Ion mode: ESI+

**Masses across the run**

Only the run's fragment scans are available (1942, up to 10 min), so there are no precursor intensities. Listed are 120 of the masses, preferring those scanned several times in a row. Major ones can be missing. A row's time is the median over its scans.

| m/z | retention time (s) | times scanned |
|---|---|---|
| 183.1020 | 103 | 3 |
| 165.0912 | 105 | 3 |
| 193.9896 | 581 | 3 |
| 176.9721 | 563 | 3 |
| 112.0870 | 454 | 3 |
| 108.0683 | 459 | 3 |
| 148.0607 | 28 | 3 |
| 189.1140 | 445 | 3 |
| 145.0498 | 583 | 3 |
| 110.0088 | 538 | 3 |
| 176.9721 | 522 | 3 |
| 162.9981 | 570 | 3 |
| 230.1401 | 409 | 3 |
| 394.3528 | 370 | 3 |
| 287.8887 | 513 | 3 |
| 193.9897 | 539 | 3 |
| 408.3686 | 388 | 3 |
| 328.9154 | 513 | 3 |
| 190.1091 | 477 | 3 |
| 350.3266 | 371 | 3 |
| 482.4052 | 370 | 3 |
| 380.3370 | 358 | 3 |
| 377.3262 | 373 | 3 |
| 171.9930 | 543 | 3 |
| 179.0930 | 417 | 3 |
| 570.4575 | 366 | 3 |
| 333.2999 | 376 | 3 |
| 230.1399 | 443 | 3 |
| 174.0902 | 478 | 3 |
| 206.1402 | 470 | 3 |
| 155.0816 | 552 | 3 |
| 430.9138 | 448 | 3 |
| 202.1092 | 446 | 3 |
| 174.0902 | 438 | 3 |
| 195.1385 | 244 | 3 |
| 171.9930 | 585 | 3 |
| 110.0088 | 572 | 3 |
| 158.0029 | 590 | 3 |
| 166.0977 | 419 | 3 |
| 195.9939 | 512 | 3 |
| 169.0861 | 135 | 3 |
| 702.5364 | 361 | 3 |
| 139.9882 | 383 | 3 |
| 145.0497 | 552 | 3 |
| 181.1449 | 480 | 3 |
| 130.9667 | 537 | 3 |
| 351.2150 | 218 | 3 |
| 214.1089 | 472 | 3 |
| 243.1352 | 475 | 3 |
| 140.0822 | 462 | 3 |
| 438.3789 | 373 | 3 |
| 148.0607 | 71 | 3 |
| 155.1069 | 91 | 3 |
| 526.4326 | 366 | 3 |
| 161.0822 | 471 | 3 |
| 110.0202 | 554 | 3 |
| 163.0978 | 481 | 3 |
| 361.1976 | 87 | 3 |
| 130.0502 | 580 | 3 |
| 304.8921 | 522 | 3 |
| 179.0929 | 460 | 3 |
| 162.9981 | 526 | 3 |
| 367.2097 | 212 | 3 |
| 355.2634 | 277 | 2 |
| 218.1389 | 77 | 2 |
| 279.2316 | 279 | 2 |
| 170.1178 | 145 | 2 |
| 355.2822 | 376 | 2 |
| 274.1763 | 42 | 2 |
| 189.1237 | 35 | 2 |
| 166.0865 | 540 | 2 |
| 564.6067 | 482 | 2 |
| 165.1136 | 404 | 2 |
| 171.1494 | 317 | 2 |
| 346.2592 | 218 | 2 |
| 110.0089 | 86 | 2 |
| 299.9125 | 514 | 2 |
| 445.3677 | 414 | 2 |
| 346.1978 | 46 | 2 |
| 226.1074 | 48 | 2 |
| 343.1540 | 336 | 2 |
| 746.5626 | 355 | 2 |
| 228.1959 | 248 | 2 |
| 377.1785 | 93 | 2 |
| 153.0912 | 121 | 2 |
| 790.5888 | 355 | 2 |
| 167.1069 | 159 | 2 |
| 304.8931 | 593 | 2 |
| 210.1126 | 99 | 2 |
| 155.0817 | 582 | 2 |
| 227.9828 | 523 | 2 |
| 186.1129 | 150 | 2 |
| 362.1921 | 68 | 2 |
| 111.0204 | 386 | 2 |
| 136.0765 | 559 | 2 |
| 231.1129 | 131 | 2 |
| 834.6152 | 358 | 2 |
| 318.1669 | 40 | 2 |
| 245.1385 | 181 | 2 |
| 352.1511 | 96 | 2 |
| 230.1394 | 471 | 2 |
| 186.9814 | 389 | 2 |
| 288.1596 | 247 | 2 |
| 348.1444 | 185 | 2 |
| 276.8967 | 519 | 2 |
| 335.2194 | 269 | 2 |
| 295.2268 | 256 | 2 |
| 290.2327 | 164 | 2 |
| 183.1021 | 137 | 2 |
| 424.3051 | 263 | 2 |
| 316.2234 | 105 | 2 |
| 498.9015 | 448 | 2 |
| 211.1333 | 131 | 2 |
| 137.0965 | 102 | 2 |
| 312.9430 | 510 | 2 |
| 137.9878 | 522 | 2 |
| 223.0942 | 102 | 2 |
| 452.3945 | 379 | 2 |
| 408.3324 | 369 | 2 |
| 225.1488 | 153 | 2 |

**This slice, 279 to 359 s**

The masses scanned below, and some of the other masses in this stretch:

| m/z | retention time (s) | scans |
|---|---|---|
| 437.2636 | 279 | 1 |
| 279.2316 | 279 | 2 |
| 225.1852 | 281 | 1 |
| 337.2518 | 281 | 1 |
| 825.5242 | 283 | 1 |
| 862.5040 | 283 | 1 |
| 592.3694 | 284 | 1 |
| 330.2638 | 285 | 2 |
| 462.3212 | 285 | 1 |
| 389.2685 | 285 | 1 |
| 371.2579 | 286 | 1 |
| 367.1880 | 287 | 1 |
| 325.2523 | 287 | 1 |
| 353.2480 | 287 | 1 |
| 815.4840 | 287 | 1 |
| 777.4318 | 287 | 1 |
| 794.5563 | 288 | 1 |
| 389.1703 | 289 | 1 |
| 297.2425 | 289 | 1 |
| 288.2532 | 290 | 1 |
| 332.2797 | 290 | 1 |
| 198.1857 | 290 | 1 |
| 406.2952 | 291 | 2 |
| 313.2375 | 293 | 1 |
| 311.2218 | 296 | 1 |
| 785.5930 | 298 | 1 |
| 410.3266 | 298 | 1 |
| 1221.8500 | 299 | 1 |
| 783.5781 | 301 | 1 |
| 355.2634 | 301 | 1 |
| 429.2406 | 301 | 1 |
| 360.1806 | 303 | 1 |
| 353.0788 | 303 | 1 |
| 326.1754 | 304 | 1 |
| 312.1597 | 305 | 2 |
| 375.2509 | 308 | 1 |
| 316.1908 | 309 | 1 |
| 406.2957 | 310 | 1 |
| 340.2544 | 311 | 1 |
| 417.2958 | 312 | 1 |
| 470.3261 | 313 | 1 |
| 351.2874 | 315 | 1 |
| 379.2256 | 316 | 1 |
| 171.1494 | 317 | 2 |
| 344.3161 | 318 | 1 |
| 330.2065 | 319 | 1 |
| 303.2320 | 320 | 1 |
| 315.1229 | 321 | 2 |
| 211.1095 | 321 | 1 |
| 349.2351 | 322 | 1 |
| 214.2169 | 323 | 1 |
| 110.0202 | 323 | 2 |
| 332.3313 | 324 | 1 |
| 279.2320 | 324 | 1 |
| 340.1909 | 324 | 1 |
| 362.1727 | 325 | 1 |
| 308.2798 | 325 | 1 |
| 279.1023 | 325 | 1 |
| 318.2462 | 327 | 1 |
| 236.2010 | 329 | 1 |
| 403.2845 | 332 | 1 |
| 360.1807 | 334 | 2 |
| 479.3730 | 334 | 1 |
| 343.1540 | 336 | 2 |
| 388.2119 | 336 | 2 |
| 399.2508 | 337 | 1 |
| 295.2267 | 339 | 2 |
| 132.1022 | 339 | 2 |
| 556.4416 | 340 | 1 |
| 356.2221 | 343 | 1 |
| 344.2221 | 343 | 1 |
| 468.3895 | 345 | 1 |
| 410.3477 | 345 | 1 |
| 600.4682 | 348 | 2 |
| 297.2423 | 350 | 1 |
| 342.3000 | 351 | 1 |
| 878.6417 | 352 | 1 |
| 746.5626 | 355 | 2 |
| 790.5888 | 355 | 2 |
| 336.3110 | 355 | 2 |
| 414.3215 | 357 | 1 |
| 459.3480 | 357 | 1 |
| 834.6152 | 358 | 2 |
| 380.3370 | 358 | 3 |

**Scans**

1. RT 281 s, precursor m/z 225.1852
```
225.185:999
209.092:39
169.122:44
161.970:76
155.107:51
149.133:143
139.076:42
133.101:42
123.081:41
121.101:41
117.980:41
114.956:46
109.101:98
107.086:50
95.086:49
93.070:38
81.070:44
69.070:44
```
Ion formula C14H25O2+; adduct and structure open. Estimated probability 0.99.
Fragment ions:
  m/z 225.185 C14H25O2+ (precursor)
  m/z 169.122 C10H17O2+ loss of C4H8
  m/z 155.107 C9H15O2+ loss of C5H10
  m/z 149.133 C11H17+ loss of C3H8O2
  m/z 139.076 C8H11O2+ loss of C6H14
  m/z 123.081 C8H11O+ loss of C6H14O
  m/z 121.101 C9H13+ loss of C5H12O2
  m/z 109.101 C8H13+ loss of C6H12O2
  m/z 107.086 C8H11+ loss of C6H14O2
  m/z 95.086 C7H11+ loss of C7H14O2
  m/z 93.070 C7H9+ loss of C7H16O2
  m/z 81.070 C6H9+ loss of C8H16O2
  m/z 69.070 C5H9+ loss of C9H16O2

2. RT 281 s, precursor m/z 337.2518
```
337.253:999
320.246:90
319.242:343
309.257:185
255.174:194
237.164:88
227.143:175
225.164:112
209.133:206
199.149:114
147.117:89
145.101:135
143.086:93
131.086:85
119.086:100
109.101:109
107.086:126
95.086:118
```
Ion formula C24H33O+; adduct and structure open. Estimated probability 0.90.
Fragment ions:
  m/z 337.253 C24H33O+ (precursor)
  m/z 319.242 C24H31+ loss of H2O
  m/z 309.257 C23H33+ loss of CO
  m/z 255.174 C18H23O+ loss of C6H10
  m/z 237.164 C18H21+ loss of C6H12O
  m/z 227.143 C16H19O+ loss of C8H14
  m/z 225.164 C17H21+ loss of C7H12O
  m/z 209.133 C16H17+ loss of C8H16O
  m/z 199.149 C15H19+ loss of C9H14O
  m/z 147.117 C11H15+ loss of C13H18O
  m/z 145.101 C11H13+ loss of C13H20O
  m/z 143.086 C11H11+ loss of C13H22O
  m/z 131.086 C10H11+
  m/z 119.086 C9H11+
  m/z 109.101 C8H13+
  m/z 107.086 C8H11+
  m/z 95.086 C7H11+

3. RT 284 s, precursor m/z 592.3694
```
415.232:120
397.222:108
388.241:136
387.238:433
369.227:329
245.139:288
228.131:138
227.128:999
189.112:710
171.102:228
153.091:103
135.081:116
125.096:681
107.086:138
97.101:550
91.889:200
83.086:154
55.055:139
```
C29H54NO11+; most likely C29H50O11 as [M+NH4]+. No structure assigned. Estimated probability 0.97.
Fragment ions:
  m/z 415.232 C21H35O8+ loss of C8H19NO3
  m/z 387.238 C20H35O7+
  m/z 369.227 C20H33O6+
  m/z 245.139 C12H21O5+
  m/z 227.128 C12H19O4+
  m/z 189.112 C9H17O4+
  m/z 171.102 C9H15O3+
  m/z 153.091 C9H13O2+
  m/z 135.081 C9H11O+
  m/z 125.096 C8H13O+
  m/z 107.086 C8H11+
  m/z 97.101 C7H13+
  m/z 83.086 C6H11+
  m/z 55.055 C4H7+

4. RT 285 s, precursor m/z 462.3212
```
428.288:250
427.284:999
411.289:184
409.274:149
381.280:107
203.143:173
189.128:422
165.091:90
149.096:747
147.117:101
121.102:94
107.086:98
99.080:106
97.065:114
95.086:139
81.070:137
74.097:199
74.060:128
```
C27H44NO5+; most likely C27H40O5 as [M+NH4]+. No structure assigned. Estimated probability 0.87.
Fragment ions:
  m/z 427.284 C27H39O4+ loss of H2O + NH3
  m/z 409.274 C27H37O3+ loss of 2 H2O + NH3
  m/z 381.280 C26H37O2+
  m/z 203.143 C14H19O+
  m/z 189.128 C13H17O+
  m/z 165.091 C10H13O2+
  m/z 149.096 C10H13O+
  m/z 147.117 C11H15+
  m/z 121.102 C9H13+
  m/z 107.086 C8H11+
  m/z 99.080 C6H11O+
  m/z 97.065 C6H9O+
  m/z 95.086 C7H11+
  m/z 81.070 C6H9+

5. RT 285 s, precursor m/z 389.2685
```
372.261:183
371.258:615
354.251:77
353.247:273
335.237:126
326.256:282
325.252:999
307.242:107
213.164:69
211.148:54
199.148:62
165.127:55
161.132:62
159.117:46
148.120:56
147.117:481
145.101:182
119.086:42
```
Level 3: related to the [M+H-H2O]+ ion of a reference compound, CC(C=CC(=O)O)C1CCC2C3CCC4CC(O)CCC4(C)C3CC(O)C12C, with +O (+15.9949 Da). Ion formula C24H37O4+. The scaffold is a hypothesis.
Fragment ions:
  m/z 371.258 C24H35O3+ loss of H2O
  m/z 353.247 C24H33O2+ loss of 2 H2O
  m/z 335.237 C24H31O+ loss of 3 H2O
  m/z 325.252 C23H33O+ loss of CH2O2 + H2O
  m/z 213.164 C16H21+ loss of C8H16O4
  m/z 211.148 C16H19+ loss of C8H18O4
  m/z 199.148 C15H19+ loss of C9H18O4
  m/z 165.127 C11H17O+
  m/z 161.132 C12H17+
  m/z 159.117 C12H15+
  m/z 147.117 C11H15+
  m/z 145.101 C11H13+
  m/z 119.086 C9H11+

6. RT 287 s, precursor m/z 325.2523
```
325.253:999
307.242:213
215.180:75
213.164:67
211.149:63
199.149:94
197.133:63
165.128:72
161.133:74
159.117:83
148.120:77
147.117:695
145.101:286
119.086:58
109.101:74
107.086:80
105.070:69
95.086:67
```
Ion formula C23H33O+; adduct and structure open. Estimated probability 0.99.
Fragment ions:
  m/z 325.253 C23H33O+ (precursor)
  m/z 307.242 C23H31+ loss of H2O
  m/z 215.180 C16H23+ loss of C7H10O
  m/z 213.164 C16H21+ loss of C7H12O
  m/z 211.149 C16H19+ loss of C7H14O
  m/z 199.149 C15H19+ loss of C8H14O
  m/z 197.133 C15H17+ loss of C8H16O
  m/z 165.128 C11H17O+ loss of C12H16
  m/z 161.133 C12H17+ loss of C11H16O
  m/z 159.117 C12H15+ loss of C11H18O
  m/z 147.117 C11H15+ loss of C12H18O
  m/z 145.101 C11H13+ loss of C12H20O
  m/z 119.086 C9H11+
  m/z 109.101 C8H13+
  m/z 107.086 C8H11+
  m/z 105.070 C8H9+
  m/z 95.086 C7H11+

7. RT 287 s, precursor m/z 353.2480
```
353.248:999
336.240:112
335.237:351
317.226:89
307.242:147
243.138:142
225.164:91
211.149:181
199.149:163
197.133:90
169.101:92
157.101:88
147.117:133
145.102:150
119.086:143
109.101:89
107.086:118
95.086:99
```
Ion formula C24H33O2+; adduct and structure open. Estimated probability 1.00. Class: Steroids and steroid derivatives. May be an in-source fragment.
Fragment ions:
  m/z 353.248 C24H33O2+ (precursor)
  m/z 335.237 C24H31O+ loss of H2O
  m/z 317.226 C24H29+ loss of 2 H2O
  m/z 307.242 C23H31+ loss of CH2O2
  m/z 243.138 C16H19O2+ loss of C8H14
  m/z 225.164 C17H21+ loss of C7H12O2
  m/z 211.149 C16H19+ loss of C8H14O2
  m/z 199.149 C15H19+ loss of C9H14O2
  m/z 197.133 C15H17+ loss of C9H16O2
  m/z 169.101 C13H13+ loss of C11H20O2
  m/z 157.101 C12H13+ loss of C12H20O2
  m/z 147.117 C11H15+
  m/z 145.102 C11H13+
  m/z 119.086 C9H11+
  m/z 109.101 C8H13+
  m/z 107.086 C8H11+
  m/z 95.086 C7H11+

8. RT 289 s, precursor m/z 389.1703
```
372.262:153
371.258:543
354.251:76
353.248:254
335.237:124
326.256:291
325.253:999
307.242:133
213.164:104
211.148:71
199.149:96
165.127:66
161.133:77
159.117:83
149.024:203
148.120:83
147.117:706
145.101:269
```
Ion formula C16H31NaO7P+; adduct and structure open. This ion alone may not settle the call. Much of the strong signal is not assigned to this ion.

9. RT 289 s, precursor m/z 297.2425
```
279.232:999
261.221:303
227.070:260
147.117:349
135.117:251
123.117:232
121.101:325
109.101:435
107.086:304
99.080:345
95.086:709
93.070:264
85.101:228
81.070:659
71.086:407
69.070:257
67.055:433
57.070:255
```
Ion formula C18H33O3+; adduct and structure open. Estimated probability 1.00.
Fragment ions:
  m/z 279.232 C18H31O2+ loss of H2O
  m/z 261.221 C18H29O+ loss of 2 H2O
  m/z 147.117 C11H15+
  m/z 135.117 C10H15+ loss of C8H18O3
  m/z 123.117 C9H15+ loss of C9H18O3
  m/z 121.101 C9H13+ loss of C9H20O3
  m/z 109.101 C8H13+ loss of C10H20O3
  m/z 107.086 C8H11+ loss of C10H22O3
  m/z 99.080 C6H11O+ loss of C12H22O2
  m/z 95.086 C7H11+
  m/z 93.070 C7H9+
  m/z 85.101 C6H13+
  m/z 81.070 C6H9+
  m/z 71.086 C5H11+
  m/z 69.070 C5H9+
  m/z 67.055 C5H7+
  m/z 57.070 C4H9+

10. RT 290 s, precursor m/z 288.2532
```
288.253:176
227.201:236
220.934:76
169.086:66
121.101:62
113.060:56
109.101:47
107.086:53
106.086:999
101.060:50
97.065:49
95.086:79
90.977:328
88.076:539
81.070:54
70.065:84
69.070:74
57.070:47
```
Lauryl diethanolamide, CCCCCCCCCCCC(=O)N(CCO)CCO or a close isomer (C16H33NO3, [M+H]+). Estimated probability 0.90. Class: Fatty Acyls.
Fragment ions:
  m/z 288.253 C16H34NO3+ (precursor)
  m/z 227.201 C14H27O2+ loss of C2H7NO
  m/z 121.101 C9H13+
  m/z 113.060 C6H9O2+
  m/z 109.101 C8H13+
  m/z 107.086 C8H11+
  m/z 106.086 C4H12NO2+ loss of C12H22O
  m/z 101.060 C5H9O2+ loss of C11H25NO
  m/z 97.065 C6H9O+
  m/z 95.086 C7H11+
  m/z 88.076 C4H10NO+
  m/z 81.070 C6H9+
  m/z 70.065 C4H8N+
  m/z 69.070 C5H9+
  m/z 57.070 C4H9+

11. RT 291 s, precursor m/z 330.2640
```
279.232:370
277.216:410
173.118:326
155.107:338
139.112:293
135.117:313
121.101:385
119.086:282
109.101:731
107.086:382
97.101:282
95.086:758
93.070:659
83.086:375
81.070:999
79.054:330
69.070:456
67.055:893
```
Ion formula C18H36NO4+; adduct and structure open. Estimated probability 1.00.
Fragment ions:
  m/z 277.216 C18H29O2+ loss of 2 H2O + NH3
  m/z 173.118 C9H17O3+ loss of C9H19NO
  m/z 155.107 C9H15O2+ loss of C9H21NO2
  m/z 139.112 C9H15O+ loss of C9H21NO3
  m/z 135.117 C10H15+
  m/z 121.101 C9H13+
  m/z 119.086 C9H11+
  m/z 109.101 C8H13+
  m/z 107.086 C8H11+
  m/z 97.101 C7H13+
  m/z 95.086 C7H11+
  m/z 93.070 C7H9+
  m/z 83.086 C6H11+
  m/z 81.070 C6H9+
  m/z 79.054 C6H7+
  m/z 69.070 C5H9+
  m/z 67.055 C5H7+

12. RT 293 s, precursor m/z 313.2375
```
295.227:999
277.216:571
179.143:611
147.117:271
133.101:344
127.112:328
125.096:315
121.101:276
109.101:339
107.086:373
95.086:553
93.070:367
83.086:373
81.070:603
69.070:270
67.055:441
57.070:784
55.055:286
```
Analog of FA 18:2;O; mass difference +15.9949, +O. So [M+H]+ of C18H32O4. Suggests an extra oxygen (hydroxylated or oxidized form). The link is tentative.
Fragment ions:
  m/z 295.227 C18H31O3+ loss of H2O
  m/z 277.216 C18H29O2+ loss of 2 H2O
  m/z 179.143 C12H19O+ loss of C6H14O3
  m/z 147.117 C11H15+
  m/z 133.101 C10H13+
  m/z 127.112 C8H15O+ loss of C10H18O3
  m/z 125.096 C8H13O+ loss of C10H20O3
  m/z 121.101 C9H13+ loss of C9H20O4
  m/z 109.101 C8H13+
  m/z 107.086 C8H11+
  m/z 95.086 C7H11+
  m/z 93.070 C7H9+
  m/z 83.086 C6H11+
  m/z 81.070 C6H9+
  m/z 69.070 C5H9+
  m/z 67.055 C5H7+
  m/z 57.070 C4H9+
  m/z 55.055 C4H7+

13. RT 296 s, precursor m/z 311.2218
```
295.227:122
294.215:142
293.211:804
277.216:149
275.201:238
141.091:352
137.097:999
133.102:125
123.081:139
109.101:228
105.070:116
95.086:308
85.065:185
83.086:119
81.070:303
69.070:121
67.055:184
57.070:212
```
Ion formula C18H31O4+; adduct and structure open. Estimated probability 1.00.
Fragment ions:
  m/z 293.211 C18H29O3+ loss of H2O
  m/z 275.201 C18H27O2+ loss of 2 H2O
  m/z 141.091 C8H13O2+ loss of C10H18O2
  m/z 137.097 C9H13O+ loss of C9H18O3
  m/z 133.102 C10H13+ loss of C8H18O4
  m/z 123.081 C8H11O+ loss of C10H20O3
  m/z 109.101 C8H13+
  m/z 105.070 C8H9+
  m/z 95.086 C7H11+
  m/z 85.065 C5H9O+
  m/z 83.086 C6H11+
  m/z 81.070 C6H9+
  m/z 69.070 C5H9+
  m/z 67.055 C5H7+
  m/z 57.070 C4H9+

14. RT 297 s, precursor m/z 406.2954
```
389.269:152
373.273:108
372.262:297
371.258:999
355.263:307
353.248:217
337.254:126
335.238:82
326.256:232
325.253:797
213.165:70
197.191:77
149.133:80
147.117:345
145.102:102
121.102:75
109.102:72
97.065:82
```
Ion formula C24H40NO4+; adduct and structure open. Estimated probability 1.00. Class: Steroids and steroid derivatives.
Fragment ions:
  m/z 389.269 C24H37O4+ loss of NH3
  m/z 371.258 C24H35O3+ loss of H2O + NH3
  m/z 353.248 C24H33O2+ loss of 2 H2O + NH3
  m/z 335.238 C24H31O+
  m/z 325.253 C23H33O+
  m/z 213.165 C16H21+ loss of C8H19NO4
  m/z 197.191 C13H25O+
  m/z 149.133 C11H17+
  m/z 147.117 C11H15+
  m/z 145.102 C11H13+
  m/z 121.102 C9H13+
  m/z 109.102 C8H13+
  m/z 97.065 C6H9O+

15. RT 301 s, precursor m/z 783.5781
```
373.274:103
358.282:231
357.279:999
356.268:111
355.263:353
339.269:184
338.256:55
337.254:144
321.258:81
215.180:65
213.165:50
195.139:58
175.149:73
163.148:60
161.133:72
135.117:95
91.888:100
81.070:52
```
[M+H]+ of C48H78O8; a weak lead is CC(CCC(=O)O)C1CCC2C3C(O)CC4CC(OC(=O)CCC(C)C5CCC6C7C(O)CC8CC(O)CCC8(C)C7CC(O)C56C)CCC4(C)C3CCC12C or something close to it. Estimated probability 0.51.
Fragment ions:
  m/z 373.274 C24H37O3+
  m/z 357.279 C24H37O2+
  m/z 355.263 C24H35O2+
  m/z 339.269 C24H35O+
  m/z 337.254 C24H33O+
  m/z 321.258 C24H33+
  m/z 215.180 C16H23+
  m/z 213.165 C16H21+
  m/z 195.139 C12H19O2+
  m/z 175.149 C13H19+
  m/z 163.148 C12H19+
  m/z 161.133 C12H17+
  m/z 135.117 C10H15+
  m/z 81.070 C6H9+
Chance of each structure for C48H78O8 [M+H]+:
  CC(CCC(=O)O)C1CCC2C3C(O)CC4CC(OC(=O)CCC(C)C5CCC6C7C(O)CC8CC(O)CCC8(C)C7CC(O)C56C)CCC4(C)C3CCC12C: 0.38
  CC(CCC(=O)OC1CCC2(C)C(C1)CC(O)C1C2CC(O)C2(C)C(C(C)CCC(=O)O)CCC12)C1CCC2C3CCC4CC(O)CCC4(C)C3CC(O)C12C: 0.10
  CC(CCC(=O)OC1CCC2(C)C(C1)CC(O)C1C2CC(O)C2(C)C(C(C)CCC(=O)O)CCC12)C1CCC2C3C(O)CC4CC(O)CCC4(C)C3CCC12C: 0.07
  something else: 0.45

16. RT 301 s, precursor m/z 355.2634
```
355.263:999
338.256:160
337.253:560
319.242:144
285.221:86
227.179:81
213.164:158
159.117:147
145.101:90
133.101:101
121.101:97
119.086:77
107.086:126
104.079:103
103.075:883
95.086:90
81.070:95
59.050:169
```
Ion formula C24H35O2+; adduct and structure open. Estimated probability 0.99. Class: Steroids and steroid derivatives. May be an in-source fragment.
Fragment ions:
  m/z 355.263 C24H35O2+ (precursor)
  m/z 337.253 C24H33O+ loss of H2O
  m/z 319.242 C24H31+ loss of 2 H2O
  m/z 285.221 C20H29O+ loss of C4H6O
  m/z 227.179 C17H23+ loss of C7H12O2
  m/z 213.164 C16H21+ loss of C8H14O2
  m/z 159.117 C12H15+ loss of C12H20O2
  m/z 145.101 C11H13+
  m/z 133.101 C10H13+
  m/z 121.101 C9H13+
  m/z 119.086 C9H11+
  m/z 107.086 C8H11+
  m/z 103.075 C5H11O2+
  m/z 95.086 C7H11+
  m/z 81.070 C6H9+
  m/z 59.050 C3H7O+

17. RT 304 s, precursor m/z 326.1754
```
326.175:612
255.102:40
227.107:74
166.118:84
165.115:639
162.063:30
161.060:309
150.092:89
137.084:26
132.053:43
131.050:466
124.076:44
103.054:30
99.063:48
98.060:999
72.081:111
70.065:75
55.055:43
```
Ion formula C20H24NO3+; adduct and structure open. Estimated probability 1.00. Class: Benzodioxoles.
Fragment ions:
  m/z 326.175 C20H24NO3+ (precursor)
  m/z 227.107 C15H15O2+ loss of C5H9NO
  m/z 165.115 C10H15NO+•
  m/z 161.060 C10H9O2+ loss of C10H15NO
  m/z 150.092 C9H12NO+ loss of C11H12O2
  m/z 131.050 C9H7O+ loss of C11H17NO2
  m/z 124.076 C7H10NO+
  m/z 98.060 C5H8NO+
  m/z 72.081 C4H10N+
  m/z 70.065 C4H8N+
  m/z 55.055 C4H7+

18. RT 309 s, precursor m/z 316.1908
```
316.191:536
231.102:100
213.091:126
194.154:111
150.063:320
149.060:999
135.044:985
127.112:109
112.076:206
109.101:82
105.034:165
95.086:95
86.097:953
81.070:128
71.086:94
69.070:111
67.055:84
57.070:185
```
C19H26NO3+; most likely C19H25NO3 as [M+H]+. No structure assigned. Estimated probability 0.99. Class: Benzodioxoles.
Fragment ions:
  m/z 316.191 C19H26NO3+ (precursor)
  m/z 231.102 C14H15O3+ loss of C5H11N
  m/z 213.091 C14H13O2+ loss of C5H13NO
  m/z 194.154 C12H20NO+ loss of C7H6O2
  m/z 149.060 C9H9O2+ loss of C10H17NO
  m/z 135.044 C8H7O2+ loss of C11H19NO
  m/z 127.112 C8H15O+ loss of C11H11NO2
  m/z 112.076 C6H10NO+
  m/z 109.101 C8H13+
  m/z 105.034 C7H5O+
  m/z 95.086 C7H11+
  m/z 86.097 C5H12N+
  m/z 81.070 C6H9+
  m/z 71.086 C5H11+
  m/z 69.070 C5H9+
  m/z 67.055 C5H7+
  m/z 57.070 C4H9+
Chance of each structure for C19H25NO3 [M+H]+:
  piperettine, O=C(CCCCC=Cc1ccc2c(c1)OCO2)N1CCCCC1: 0.18
  something else: 0.82

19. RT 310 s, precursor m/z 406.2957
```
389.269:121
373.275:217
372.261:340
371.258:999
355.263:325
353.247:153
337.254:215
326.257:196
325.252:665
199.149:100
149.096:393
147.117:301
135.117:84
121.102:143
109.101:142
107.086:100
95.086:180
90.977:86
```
Ion formula C24H40NO4+; adduct and structure open. Estimated probability 1.00. Class: Steroids and steroid derivatives.
Fragment ions:
  m/z 389.269 C24H37O4+ loss of NH3
  m/z 371.258 C24H35O3+ loss of H2O + NH3
  m/z 353.247 C24H33O2+ loss of 2 H2O + NH3
  m/z 325.252 C23H33O+
  m/z 199.149 C15H19+
  m/z 149.096 C10H13O+
  m/z 147.117 C11H15+
  m/z 135.117 C10H15+
  m/z 121.102 C9H13+
  m/z 109.101 C8H13+
  m/z 107.086 C8H11+
  m/z 95.086 C7H11+

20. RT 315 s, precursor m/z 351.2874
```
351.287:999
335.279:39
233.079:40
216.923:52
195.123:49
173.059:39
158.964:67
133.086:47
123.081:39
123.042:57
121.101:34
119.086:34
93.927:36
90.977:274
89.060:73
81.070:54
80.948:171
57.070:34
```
Best ion formula, uncertain: C20H40NaO3+.

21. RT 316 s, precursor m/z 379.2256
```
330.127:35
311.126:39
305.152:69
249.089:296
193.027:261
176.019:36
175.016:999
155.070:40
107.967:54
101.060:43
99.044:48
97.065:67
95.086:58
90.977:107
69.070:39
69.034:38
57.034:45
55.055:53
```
Fragments with one fitting formula: 97.065 C6H9O+, 95.086 C7H11+, 55.055 C4H7+. Formula: undetermined. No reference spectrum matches.

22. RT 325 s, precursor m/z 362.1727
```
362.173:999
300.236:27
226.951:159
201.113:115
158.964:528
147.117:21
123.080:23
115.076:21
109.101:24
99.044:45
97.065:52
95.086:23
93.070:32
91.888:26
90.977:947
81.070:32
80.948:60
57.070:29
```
Best ion formula, uncertain: C21H25NNaO3+. This ion alone may not settle the call. Much of the strong signal is not assigned to this ion.

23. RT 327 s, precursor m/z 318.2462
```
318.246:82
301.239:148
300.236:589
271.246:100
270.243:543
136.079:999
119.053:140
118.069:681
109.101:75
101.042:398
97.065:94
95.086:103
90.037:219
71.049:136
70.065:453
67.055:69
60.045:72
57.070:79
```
C17H36NO2S+; most likely C17H35NO2S as [M+H]+. No structure assigned. Estimated probability 0.99.
Fragment ions:
  m/z 318.246 C17H36NO2S+ (precursor)
  m/z 300.236 C17H34NOS+ loss of H2O
  m/z 270.243 C16H32NO2+ loss of CH4S
  m/z 136.079 C5H14NOS+ loss of C12H22O
  m/z 119.053 C5H11OS+ loss of C12H25NO
  m/z 118.069 C5H12NS+
  m/z 109.101 C8H13+
  m/z 101.042 C5H9S+
  m/z 97.065 C6H9O+
  m/z 95.086 C7H11+
  m/z 90.037 C3H8NS+
  m/z 71.049 C4H7O+
  m/z 70.065 C4H8N+
  m/z 67.055 C5H7+
  m/z 60.045 C2H6NO+
  m/z 57.070 C4H9+
Chance of each structure for C17H35NO2S [M+H]+:
  N-(1-hydroxy-4-methylsulfanylbutan-2-yl)dodecanamide, CCCCCCCCCCCC(=O)NC(CO)CCSC: 0.23
  something else: 0.77

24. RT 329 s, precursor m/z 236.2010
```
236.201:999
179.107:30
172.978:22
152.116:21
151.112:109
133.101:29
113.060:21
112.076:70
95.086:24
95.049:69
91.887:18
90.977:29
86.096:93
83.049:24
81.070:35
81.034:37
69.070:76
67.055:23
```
Probably FA 10:2 amide of piperidine, C15H25NO, as [M+H]+. Estimated probability 0.80.
Fragment ions:
  m/z 236.201 C15H26NO+ (precursor)
  m/z 151.112 C10H15O+ loss of C5H11N
  m/z 133.101 C10H13+ loss of C5H13NO
  m/z 112.076 C6H10NO+ loss of C9H16
  m/z 95.086 C7H11+ loss of C8H15NO
  m/z 95.049 C6H7O+ loss of C9H19N
  m/z 86.096 C5H12N+ loss of C10H14O
  m/z 83.049 C5H7O+ loss of C10H19N
  m/z 81.070 C6H9+ loss of C9H17NO
  m/z 81.034 C5H5O+ loss of C10H21N
  m/z 69.070 C5H9+ loss of C10H17NO
  m/z 67.055 C5H7+ loss of C10H19NO

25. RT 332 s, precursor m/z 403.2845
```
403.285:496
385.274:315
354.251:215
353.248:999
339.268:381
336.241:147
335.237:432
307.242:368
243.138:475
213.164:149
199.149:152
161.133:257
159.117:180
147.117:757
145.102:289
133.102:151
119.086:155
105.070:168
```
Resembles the [M+H-H2O]+ spectrum of 3-alpha-7-beta-12-keto (CC(CCC(=O)O)C1CCC2C3C(O)CC4CC(O)CCC4(C)C3CC(=O)C12C, m/z 389.2686); the precursor differs by +CH2. Ion formula C25H39O4+. Treat the relationship as a lead only.
Fragment ions:
  m/z 403.285 C25H39O4+ (precursor)
  m/z 385.274 C25H37O3+ loss of H2O
  m/z 353.248 C24H33O2+
  m/z 339.268 C24H35O+ loss of CH2O2 + H2O
  m/z 335.237 C24H31O+
  m/z 307.242 C23H31+
  m/z 243.138 C16H19O2+ loss of C9H20O2
  m/z 213.164 C16H21+ loss of C9H18O4
  m/z 199.149 C15H19+
  m/z 161.133 C12H17+
  m/z 159.117 C12H15+
  m/z 147.117 C11H15+
  m/z 145.102 C11H13+
  m/z 133.102 C10H13+
  m/z 119.086 C9H11+
  m/z 105.070 C8H9+

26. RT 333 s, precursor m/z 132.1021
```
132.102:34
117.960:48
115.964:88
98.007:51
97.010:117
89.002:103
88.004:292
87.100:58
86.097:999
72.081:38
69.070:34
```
C6H14NO2+; most likely C6H13NO2 as [M+H]+. No structure assigned. Estimated probability 0.99. Class: Carboxylic acids and derivatives.
Fragment ions:
  m/z 132.102 C6H14NO2+ (precursor)
  m/z 86.097 C5H12N+ loss of CH2O2
Chance of each structure for C6H13NO2 [M+H]+:
  Leucine, CC(C)CC(N)C(=O)O: 0.13
  Isoleucine, CCC(C)C(N)C(=O)O: 0.06
  Norleucine, CCCCC(N)C(=O)O: 0.04
  something else: 0.77

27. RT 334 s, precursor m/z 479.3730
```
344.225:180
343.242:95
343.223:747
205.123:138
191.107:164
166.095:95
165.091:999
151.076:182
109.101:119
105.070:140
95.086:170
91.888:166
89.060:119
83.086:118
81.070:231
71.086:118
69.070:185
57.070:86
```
C29H51O5+; most likely C29H50O5 as [M+H]+. No structure assigned. Estimated probability 0.94. Class: Prenol lipids.
Fragment ions:
  m/z 205.123 C13H17O2+
  m/z 191.107 C12H15O2+
  m/z 165.091 C10H13O2+
  m/z 151.076 C9H11O2+
  m/z 109.101 C8H13+
  m/z 105.070 C8H9+
  m/z 95.086 C7H11+
  m/z 83.086 C6H11+
  m/z 81.070 C6H9+
  m/z 71.086 C5H11+
  m/z 69.070 C5H9+
  m/z 57.070 C4H9+
Chance of each structure for C29H50O5 [M+H]+:
  Cc1c(C)c2c(c(C)c1O)CCC(C)(CCCC(C)CCCC(C)(O)CCC(O)C(C)(C)O)O2: 0.28
  Cc1c(C)c2c(c(C)c1O)CCC(C)(CCCC(CO)CCCC(CO)CCCC(C)CO)O2: 0.08
  CCC(O)C(O)CCC(C)(O)CCCC(C)CCCC1(C)CCc2c(C)c(O)c(C)c(C)c2O1: 0.07
  something else: 0.57

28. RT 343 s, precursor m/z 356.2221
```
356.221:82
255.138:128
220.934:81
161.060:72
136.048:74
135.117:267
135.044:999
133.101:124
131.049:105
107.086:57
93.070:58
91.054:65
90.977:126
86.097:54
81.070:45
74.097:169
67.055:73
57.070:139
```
Ion formula C22H30NO3+; adduct and structure open. Estimated probability 1.00. Class: Benzodioxoles.
Fragment ions:
  m/z 356.221 C22H30NO3+ (precursor)
  m/z 255.138 C17H19O2+ loss of C5H11NO
  m/z 161.060 C10H9O2+ loss of C12H21NO
  m/z 135.117 C10H15+
  m/z 135.044 C8H7O2+
  m/z 133.101 C10H13+
  m/z 131.049 C9H7O+
  m/z 107.086 C8H11+
  m/z 93.070 C7H9+
  m/z 91.054 C7H7+
  m/z 86.097 C5H12N+
  m/z 81.070 C6H9+
  m/z 74.097 C4H12N+
  m/z 67.055 C5H7+
  m/z 57.070 C4H9+

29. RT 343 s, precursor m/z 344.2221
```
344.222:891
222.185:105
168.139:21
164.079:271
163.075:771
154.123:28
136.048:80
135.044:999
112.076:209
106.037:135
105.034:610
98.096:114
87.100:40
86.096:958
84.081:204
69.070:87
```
Level 3: C21H29NO3 | [M+H]+ | Piperolein B or isomer | O=C(CCCCCCC=Cc1ccc2c(c1)OCO2)N1CCCCC1.
Fragment ions:
  m/z 344.222 C21H30NO3+ (precursor)
  m/z 222.185 C14H24NO+ loss of C7H6O2
  m/z 168.139 C10H18NO+ loss of C11H12O2
  m/z 163.075 C10H11O2+ loss of C11H19NO
  m/z 154.123 C9H16NO+ loss of C12H14O2
  m/z 135.044 C8H7O2+
  m/z 112.076 C6H10NO+
  m/z 98.096 C6H12N+
  m/z 86.096 C5H12N+
  m/z 84.081 C5H10N+
  m/z 69.070 C5H9+

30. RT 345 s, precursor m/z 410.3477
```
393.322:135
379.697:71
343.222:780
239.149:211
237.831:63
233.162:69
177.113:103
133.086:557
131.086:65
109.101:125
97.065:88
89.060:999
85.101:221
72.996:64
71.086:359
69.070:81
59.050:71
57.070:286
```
C21H48NO6+; most likely C21H44O6 as [M+NH4]+. No structure assigned. Estimated probability 0.95.
Fragment ions:
  m/z 393.322 C21H45O6+ loss of NH3
  m/z 239.149 C10H23O6+ loss of C11H25N
  m/z 131.086 C10H11+
  m/z 109.101 C8H13+
  m/z 97.065 C6H9O+
  m/z 85.101 C6H13+
  m/z 71.086 C5H11+
  m/z 69.070 C5H9+
  m/z 59.050 C3H7O+
  m/z 57.070 C4H9+
Chance of each structure for C21H44O6 [M+NH4]+:
  2-[2-[2-[2-(2-undecoxyethoxy)ethoxy]ethoxy]ethoxy]ethanol, CCCCCCCCCCCOCCOCCOCCOCCOCCO: 0.53
  something else: 0.47

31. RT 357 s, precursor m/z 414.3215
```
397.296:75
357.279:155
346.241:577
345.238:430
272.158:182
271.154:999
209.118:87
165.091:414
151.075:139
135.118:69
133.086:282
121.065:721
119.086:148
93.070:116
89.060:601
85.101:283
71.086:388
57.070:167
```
C23H44NO5+; most likely C23H40O5 as [M+NH4]+. No structure assigned. Estimated probability 0.97.
Fragment ions:
  m/z 397.296 C23H41O5+ loss of NH3
  m/z 271.154 C14H23O5+ loss of C9H21N
  m/z 209.118 C12H17O3+
  m/z 165.091 C10H13O2+
  m/z 151.075 C9H11O2+
  m/z 135.118 C10H15+
  m/z 121.065 C8H9O+
  m/z 119.086 C9H11+
  m/z 93.070 C7H9+
  m/z 85.101 C6H13+
  m/z 71.086 C5H11+
  m/z 57.070 C4H9+
Chance of each structure for C23H40O5 [M+NH4]+:
  nonoxynol 4, CCCCCCCCCc1ccc(OCCOCCOCCOCCO)cc1: 0.06
  CCCCCCC(C)(C)c1ccc(OCCOCCOCCOCCO)cc1: 0.04
  something else: 0.90

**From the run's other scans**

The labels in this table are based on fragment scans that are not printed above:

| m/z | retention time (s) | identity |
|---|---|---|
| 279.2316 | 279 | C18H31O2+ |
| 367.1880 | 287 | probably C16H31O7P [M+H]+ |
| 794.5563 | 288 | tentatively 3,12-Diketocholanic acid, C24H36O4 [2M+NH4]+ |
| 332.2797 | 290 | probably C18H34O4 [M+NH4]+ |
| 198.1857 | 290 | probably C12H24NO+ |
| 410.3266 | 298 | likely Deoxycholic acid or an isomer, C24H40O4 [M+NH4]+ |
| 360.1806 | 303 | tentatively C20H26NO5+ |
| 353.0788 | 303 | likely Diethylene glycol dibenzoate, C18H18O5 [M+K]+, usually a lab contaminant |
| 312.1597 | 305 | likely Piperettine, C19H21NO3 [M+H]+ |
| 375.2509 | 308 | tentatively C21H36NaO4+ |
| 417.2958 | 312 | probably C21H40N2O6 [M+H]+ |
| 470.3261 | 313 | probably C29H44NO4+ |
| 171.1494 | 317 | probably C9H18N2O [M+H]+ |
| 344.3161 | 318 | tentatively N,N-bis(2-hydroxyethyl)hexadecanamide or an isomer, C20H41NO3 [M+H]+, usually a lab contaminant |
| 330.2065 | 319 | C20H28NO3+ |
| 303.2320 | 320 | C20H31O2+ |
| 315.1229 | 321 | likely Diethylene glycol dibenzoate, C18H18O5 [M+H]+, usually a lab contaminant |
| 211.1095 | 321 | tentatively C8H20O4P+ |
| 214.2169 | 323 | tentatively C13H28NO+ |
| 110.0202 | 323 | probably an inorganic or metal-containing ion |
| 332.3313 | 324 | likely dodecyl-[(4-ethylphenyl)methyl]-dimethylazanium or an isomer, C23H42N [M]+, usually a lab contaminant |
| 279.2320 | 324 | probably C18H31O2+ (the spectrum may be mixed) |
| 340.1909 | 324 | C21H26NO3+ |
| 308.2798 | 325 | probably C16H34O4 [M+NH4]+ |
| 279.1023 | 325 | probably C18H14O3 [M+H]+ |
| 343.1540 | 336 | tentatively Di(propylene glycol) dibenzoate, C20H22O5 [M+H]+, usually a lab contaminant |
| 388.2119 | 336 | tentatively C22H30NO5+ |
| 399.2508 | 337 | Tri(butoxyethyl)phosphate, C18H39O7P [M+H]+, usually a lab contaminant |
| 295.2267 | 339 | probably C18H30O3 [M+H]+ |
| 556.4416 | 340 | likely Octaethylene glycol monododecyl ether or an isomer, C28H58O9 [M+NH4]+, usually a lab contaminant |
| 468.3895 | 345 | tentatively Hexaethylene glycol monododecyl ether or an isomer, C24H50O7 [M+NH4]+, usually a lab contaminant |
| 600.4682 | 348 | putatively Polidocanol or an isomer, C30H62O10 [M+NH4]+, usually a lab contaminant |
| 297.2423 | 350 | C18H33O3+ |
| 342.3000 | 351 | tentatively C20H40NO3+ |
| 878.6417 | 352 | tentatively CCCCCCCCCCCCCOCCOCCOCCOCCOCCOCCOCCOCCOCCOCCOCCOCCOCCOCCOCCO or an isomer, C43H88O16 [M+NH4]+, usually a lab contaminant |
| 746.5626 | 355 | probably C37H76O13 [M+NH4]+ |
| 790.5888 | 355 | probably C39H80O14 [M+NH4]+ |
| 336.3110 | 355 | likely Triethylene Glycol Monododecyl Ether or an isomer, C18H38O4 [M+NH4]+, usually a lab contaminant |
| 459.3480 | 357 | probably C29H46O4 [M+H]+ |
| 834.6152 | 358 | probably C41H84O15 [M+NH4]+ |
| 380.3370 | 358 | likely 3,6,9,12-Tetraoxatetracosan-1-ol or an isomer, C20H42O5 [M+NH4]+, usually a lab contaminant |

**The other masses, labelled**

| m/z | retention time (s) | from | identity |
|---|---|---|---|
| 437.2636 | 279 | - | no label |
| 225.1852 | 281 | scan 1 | C14H25O2+ |
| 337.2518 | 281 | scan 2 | C24H33O+ |
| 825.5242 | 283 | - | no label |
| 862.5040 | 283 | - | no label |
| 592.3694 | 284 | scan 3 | probably C29H50O11 [M+NH4]+ |
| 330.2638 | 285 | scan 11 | C18H36NO4+ |
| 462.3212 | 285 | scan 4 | probably C27H40O5 [M+NH4]+ |
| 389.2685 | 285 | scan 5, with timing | probably [M+H]+ of the molecule that gives 794.5563 (tentatively 3,12-Diketocholanic acid) |
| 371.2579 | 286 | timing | probably [M+H-H2O]+ of the molecule that gives 794.5563 (tentatively 3,12-Diketocholanic acid) |
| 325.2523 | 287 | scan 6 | C23H33O+ |
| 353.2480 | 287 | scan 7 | C24H33O2+ |
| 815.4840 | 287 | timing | probably [2M+K]+ of the molecule that gives 794.5563 (tentatively 3,12-Diketocholanic acid) |
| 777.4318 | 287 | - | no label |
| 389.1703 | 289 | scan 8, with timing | probably [M+Na]+ of the molecule that gives 367.1880 (C16H31O7P) |
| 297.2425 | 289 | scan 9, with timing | probably [M+H-H2O]+ of the molecule that gives 332.2797 (C18H34O4) |
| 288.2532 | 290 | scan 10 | Lauryl diethanolamide or an isomer, C16H33NO3 [M+H]+, usually a lab contaminant |
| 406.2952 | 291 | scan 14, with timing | probably [M+NH4]+ of the molecule that gives 794.5563 (tentatively 3,12-Diketocholanic acid) |
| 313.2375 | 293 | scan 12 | probably C18H32O4 [M+H]+ |
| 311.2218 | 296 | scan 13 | C18H31O4+ |
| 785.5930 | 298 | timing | probably [2M+H]+ of the molecule that gives 410.3266 (likely Deoxycholic acid or an isomer) |
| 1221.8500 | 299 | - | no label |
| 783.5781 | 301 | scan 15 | tentatively CC(CCC(=O)O)C1CCC2C3C(O)CC4CC(OC(=O)CCC(C)C5CCC6C7C(O)CC8CC(O)CCC8(C)C7CC(O)C56C)CCC4(C)C3CCC12C or an isomer, C48H78O8 [M+H]+ |
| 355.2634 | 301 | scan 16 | C24H35O2+ |
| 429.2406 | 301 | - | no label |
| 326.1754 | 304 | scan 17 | C20H24NO3+ |
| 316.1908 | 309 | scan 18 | probably C19H25NO3 [M+H]+ |
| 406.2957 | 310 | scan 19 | C24H40NO4+ |
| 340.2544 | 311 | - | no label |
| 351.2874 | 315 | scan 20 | tentatively C20H40NaO3+ |
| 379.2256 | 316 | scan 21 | no label |
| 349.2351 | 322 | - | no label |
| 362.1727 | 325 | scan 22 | tentatively C21H25NNaO3+ (the spectrum may be mixed) |
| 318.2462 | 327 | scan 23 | probably C17H35NO2S [M+H]+ |
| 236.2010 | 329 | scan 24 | likely FA 10:2 amide of piperidine, C15H25NO [M+H]+ |
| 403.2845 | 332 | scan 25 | C25H39O4+ |
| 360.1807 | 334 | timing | probably [M+NH4]+ of the molecule that gives 343.1540 (tentatively Di(propylene glycol) dibenzoate), usually a lab contaminant |
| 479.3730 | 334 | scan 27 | probably C29H50O5 [M+H]+ |
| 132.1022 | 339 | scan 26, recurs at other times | probably C6H13NO2 [M+H]+ (perhaps background, or a peak's tail) |
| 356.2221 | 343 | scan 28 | C22H30NO3+ |
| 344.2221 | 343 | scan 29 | tentatively Piperolein B or an isomer, C21H29NO3 [M+H]+ |
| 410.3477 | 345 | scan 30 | probably C21H44O6 [M+NH4]+ |
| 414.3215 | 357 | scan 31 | probably C23H40O5 [M+NH4]+ |

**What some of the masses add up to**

- At 287 s, 2 masses probably come from one molecule, C16H31O7P: 367.1880 [M+H]+ and 389.1703 [M+Na]+.
- At 288 s, 5 masses probably come from one molecule, tentatively 3,12-Diketocholanic acid (C24H36O4): 794.5563 [2M+NH4]+, 389.2685 [M+H]+, 406.2952 [M+NH4]+, 371.2579 [M+H-H2O]+ and 815.4840 [2M+K]+.
- At 290 s, 2 masses probably come from one molecule, C18H34O4: 332.2797 [M+NH4]+ and 297.2425 [M+H-H2O]+.
- At 298 s, 2 masses probably come from one molecule, likely Deoxycholic acid or an isomer (C24H40O4): 410.3266 [M+NH4]+ and 785.5930 [2M+H]+.
- At 336 s, 2 masses probably come from one molecule, tentatively Di(propylene glycol) dibenzoate (C20H22O5), usually a lab contaminant: 343.1540 [M+H]+ and 360.1807 [M+NH4]+.